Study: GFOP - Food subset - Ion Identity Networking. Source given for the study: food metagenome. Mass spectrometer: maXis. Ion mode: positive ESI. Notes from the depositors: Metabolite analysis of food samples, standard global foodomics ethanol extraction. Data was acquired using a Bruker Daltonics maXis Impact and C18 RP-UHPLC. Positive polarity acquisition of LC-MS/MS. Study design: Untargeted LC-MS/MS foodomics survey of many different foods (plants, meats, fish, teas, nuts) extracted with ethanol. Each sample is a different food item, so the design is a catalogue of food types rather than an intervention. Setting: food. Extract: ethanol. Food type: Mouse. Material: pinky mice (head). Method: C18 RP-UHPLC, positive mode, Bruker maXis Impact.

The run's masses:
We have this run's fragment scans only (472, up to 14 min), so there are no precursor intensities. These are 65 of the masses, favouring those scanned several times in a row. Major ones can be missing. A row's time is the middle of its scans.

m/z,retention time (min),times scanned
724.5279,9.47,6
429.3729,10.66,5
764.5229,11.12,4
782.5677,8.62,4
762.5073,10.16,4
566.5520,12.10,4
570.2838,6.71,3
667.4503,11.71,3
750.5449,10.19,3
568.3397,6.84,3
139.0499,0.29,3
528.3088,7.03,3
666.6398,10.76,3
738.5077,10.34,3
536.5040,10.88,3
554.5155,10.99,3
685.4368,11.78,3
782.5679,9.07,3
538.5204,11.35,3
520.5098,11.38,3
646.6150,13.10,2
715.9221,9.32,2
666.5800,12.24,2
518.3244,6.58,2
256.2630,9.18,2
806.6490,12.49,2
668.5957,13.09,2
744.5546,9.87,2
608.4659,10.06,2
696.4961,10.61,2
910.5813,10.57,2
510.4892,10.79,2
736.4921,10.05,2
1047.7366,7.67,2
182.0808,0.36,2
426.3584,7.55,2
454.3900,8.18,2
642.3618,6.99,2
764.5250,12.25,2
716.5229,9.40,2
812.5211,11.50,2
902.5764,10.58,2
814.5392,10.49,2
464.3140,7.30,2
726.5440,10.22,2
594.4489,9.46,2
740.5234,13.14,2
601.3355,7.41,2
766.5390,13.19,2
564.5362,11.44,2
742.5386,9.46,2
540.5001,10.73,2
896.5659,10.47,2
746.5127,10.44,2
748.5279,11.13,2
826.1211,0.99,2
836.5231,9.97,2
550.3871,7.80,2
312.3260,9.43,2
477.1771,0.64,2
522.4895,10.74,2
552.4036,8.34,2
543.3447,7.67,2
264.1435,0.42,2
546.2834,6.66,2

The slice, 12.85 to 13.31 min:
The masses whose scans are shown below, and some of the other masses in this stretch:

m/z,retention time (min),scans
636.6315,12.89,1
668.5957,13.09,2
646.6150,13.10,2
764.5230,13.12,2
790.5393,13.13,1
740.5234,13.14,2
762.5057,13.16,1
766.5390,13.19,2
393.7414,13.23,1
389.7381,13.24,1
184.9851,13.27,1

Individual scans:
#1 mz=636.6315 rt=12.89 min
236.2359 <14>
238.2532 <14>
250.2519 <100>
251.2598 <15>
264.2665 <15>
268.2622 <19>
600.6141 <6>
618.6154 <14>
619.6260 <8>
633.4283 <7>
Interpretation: Ion C41H82NO3+, likely [M+H]+ of C41H81NO3; structure open. Class: Sphingolipids.
Peak formulas, by exact mass:
- 618.6154 C41H80NO2+
- 268.2622 C17H34NO+
- 250.2519 C17H32N+
- 238.2532 C16H32N+
- 236.2359 C16H30N+

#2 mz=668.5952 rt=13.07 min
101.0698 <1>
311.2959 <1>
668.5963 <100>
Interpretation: Composition C42H79NNaO3+; not identified further. This ion alone may not settle the call.

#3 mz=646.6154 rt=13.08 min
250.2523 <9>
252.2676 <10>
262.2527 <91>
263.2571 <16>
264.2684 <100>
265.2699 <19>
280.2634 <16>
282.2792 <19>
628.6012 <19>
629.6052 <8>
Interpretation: [M+H]+ of Cer 42:3;O2, C42H79NO3 (rule-based lipid annotation).
Peak formulas, by exact mass:
- 628.6012 C42H78NO2+
- 282.2792 C18H36NO+
- 280.2634 C18H34NO+
- 264.2684 C18H34N+
- 262.2527 C18H32N+
- 252.2676 C17H34N+
- 250.2523 C17H32N+

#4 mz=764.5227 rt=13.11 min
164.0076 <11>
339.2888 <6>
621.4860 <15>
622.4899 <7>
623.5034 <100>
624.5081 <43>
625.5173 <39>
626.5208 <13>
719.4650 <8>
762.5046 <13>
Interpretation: Best ion formula, uncertain: C43H75NO8P+.
Peak formulas, by exact mass:
- 719.4650 C41H68O8P+
- 625.5173 C41H69O4+
- 623.5034 C41H67O4+
- 339.2888 C21H39O3+

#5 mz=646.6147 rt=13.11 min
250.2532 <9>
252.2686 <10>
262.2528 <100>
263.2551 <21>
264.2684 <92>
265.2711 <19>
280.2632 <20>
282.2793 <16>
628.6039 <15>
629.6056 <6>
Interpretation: Fragments are those of a ceramide. Mass fits Cer 42:3;O2, C42H79NO3, as [M+H]+. Sum composition; the individual chains are not resolved.
Peak formulas, by exact mass:
- 628.6039 C42H78NO2+
- 282.2793 C18H36NO+
- 280.2632 C18H34NO+
- 264.2684 C18H34N+
- 262.2528 C18H32N+
- 252.2686 C17H34N+
- 250.2532 C17H32N+

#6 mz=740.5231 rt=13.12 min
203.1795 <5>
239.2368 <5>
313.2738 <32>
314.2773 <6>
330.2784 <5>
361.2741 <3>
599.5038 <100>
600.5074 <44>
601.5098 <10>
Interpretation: [M+H]+ of PE 36:4, C41H74NO8P (rule-based lipid annotation). Sum composition; the individual chains are not resolved.
Peak formulas, by exact mass:
- 599.5038 C39H67O4+
- 330.2784 C22H36NO+
- 313.2738 C19H37O3+
- 239.2368 C16H31O+
- 203.1795 C15H23+

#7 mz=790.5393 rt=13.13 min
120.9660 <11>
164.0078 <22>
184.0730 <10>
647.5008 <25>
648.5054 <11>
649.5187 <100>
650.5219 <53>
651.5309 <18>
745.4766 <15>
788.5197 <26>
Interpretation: Composition C45H77NO8P+; not identified further. Class: Glycerophospholipids.
Peak formulas, by exact mass:
- 745.4766 C43H70O8P+
- 651.5309 C43H71O4+
- 649.5187 C43H69O4+

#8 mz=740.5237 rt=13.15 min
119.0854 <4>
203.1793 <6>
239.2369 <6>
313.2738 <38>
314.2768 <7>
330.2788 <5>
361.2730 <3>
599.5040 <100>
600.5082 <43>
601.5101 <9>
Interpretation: phosphatidylethanolamine; PE 36:4; C41H74NO8P; [M+H]+.
Peak formulas, by exact mass:
- 599.5040 C39H67O4+
- 330.2788 C22H36NO+
- 313.2738 C19H37O3+
- 239.2369 C16H31O+
- 203.1793 C15H23+

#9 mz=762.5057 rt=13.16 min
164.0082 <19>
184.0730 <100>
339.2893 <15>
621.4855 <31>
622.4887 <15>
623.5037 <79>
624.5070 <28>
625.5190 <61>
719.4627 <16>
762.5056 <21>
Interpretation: Comes out with scan 6, and the two masses fit one molecule, C41H74NO8P, as [M+H]+ there and [M+Na]+ here. That would make the ion C41H74NNaO8P+.
Peak formulas, by exact mass:
- 762.5056 C41H74NNaO8P+ (precursor)
- 719.4627 C39H69NaO8P+
- 623.5037 C37H70NO4P+•
- 339.2893 C21H39O3+
- 164.0082 C2H8NNaO4P+

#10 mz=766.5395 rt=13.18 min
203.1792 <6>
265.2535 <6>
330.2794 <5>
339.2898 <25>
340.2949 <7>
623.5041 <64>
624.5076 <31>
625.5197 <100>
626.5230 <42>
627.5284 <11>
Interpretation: PE 38:5, C43H76NO8P, [M+H]+; phosphatidylethanolamine by its class-specific fragments.
Peak formulas, by exact mass:
- 625.5197 C41H69O4+
- 623.5041 C41H67O4+
- 339.2898 C21H39O3+
- 330.2794 C22H36NO+
- 203.1792 C15H23+

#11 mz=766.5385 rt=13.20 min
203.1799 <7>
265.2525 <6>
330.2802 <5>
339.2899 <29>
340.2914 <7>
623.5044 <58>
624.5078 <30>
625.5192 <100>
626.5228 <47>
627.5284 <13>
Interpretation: phosphatidylethanolamine; PE 38:5; C43H76NO8P; [M+H]+.
Peak formulas, by exact mass:
- 625.5192 C41H69O4+
- 623.5044 C41H67O4+
- 339.2899 C21H39O3+
- 330.2802 C22H36NO+
- 265.2525 C18H33O+
- 203.1799 C15H23+

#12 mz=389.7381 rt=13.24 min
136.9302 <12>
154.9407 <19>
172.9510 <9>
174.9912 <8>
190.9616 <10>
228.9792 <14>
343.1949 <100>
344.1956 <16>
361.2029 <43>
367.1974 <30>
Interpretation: Likely inorganic or metal-containing ion. A better scan would help confirm this.

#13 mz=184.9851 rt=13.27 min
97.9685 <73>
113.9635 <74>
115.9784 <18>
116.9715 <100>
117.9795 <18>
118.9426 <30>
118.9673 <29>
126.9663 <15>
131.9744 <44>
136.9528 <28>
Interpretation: Likely inorganic or metal-containing ion.

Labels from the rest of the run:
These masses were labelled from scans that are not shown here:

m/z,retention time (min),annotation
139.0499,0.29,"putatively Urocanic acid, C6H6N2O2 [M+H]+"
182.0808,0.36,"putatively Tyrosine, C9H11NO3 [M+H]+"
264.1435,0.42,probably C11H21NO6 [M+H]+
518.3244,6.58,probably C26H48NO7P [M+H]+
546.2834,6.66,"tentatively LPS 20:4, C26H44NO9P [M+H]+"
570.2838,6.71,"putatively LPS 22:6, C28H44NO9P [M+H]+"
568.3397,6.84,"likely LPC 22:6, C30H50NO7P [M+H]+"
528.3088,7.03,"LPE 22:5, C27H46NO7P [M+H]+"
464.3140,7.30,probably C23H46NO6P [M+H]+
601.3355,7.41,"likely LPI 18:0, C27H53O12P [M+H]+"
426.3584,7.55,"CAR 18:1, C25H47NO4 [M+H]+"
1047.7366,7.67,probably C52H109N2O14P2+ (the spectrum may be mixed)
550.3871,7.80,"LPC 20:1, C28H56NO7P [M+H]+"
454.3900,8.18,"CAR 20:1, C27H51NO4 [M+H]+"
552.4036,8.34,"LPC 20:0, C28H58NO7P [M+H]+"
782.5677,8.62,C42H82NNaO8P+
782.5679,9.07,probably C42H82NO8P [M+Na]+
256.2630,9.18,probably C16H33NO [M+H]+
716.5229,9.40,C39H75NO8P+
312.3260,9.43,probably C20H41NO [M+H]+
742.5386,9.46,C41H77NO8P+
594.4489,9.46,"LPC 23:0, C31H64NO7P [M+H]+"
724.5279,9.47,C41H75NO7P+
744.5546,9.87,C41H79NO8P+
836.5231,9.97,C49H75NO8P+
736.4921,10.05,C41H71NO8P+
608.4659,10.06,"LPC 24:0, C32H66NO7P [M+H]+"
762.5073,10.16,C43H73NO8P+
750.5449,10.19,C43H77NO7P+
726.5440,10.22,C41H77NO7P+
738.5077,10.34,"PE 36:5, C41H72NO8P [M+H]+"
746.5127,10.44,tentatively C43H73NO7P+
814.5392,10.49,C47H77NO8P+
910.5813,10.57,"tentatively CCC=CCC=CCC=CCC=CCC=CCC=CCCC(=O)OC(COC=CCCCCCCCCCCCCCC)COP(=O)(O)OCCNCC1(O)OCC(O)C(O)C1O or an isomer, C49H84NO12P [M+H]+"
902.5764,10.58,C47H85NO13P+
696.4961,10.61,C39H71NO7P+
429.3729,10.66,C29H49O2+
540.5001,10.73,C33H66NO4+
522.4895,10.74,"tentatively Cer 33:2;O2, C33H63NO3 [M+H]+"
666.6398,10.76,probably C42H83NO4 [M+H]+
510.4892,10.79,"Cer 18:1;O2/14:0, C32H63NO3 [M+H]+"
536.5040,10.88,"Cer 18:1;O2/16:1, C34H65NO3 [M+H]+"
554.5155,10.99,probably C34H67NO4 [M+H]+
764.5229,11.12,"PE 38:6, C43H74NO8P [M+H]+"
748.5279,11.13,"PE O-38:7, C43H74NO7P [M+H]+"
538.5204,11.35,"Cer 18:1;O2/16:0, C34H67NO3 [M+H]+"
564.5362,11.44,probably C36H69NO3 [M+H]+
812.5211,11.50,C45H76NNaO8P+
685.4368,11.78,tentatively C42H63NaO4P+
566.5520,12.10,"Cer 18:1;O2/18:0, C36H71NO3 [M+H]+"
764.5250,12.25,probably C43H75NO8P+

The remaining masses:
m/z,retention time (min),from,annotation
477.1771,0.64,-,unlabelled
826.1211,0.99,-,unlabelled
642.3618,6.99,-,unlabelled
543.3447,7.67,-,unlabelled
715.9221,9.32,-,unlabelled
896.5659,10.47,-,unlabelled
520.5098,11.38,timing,probably [M+H-H2O]+ of the molecule that gives 538.5204 (Cer 18:1;O2/16:0)
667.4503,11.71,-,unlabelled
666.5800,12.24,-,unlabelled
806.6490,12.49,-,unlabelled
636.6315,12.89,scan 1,probably C41H81NO3 [M+H]+
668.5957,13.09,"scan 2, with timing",probably [M+Na]+ of the molecule that gives 646.6150 (Cer 42:3;O2)
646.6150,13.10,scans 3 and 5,"Cer 42:3;O2, C42H79NO3 [M+H]+"
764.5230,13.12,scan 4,tentatively C43H75NO8P+
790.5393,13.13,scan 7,C45H77NO8P+
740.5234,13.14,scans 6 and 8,"PE 36:4, C41H74NO8P [M+H]+"
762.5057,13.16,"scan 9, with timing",probably [M+Na]+ of the molecule that gives 740.5234 (PE 36:4)
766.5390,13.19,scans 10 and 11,"PE 38:5, C43H76NO8P [M+H]+"
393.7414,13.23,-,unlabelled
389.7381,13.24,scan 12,probably an inorganic or metal-containing ion
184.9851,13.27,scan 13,probably an inorganic or metal-containing ion

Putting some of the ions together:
- At 11.35 min, 2 masses probably come from one molecule, Cer 18:1;O2/16:0 (C34H67NO3): 538.5204 [M+H]+ and 520.5098 [M+H-H2O]+.
- At 13.10 min, 2 masses probably come from one molecule, Cer 42:3;O2 (C42H79NO3): 646.6150 [M+H]+ and 668.5957 [M+Na]+.
- At 13.14 min, 2 masses probably come from one molecule, PE 36:4 (C41H74NO8P): 740.5234 [M+H]+ and 762.5057 [M+Na]+.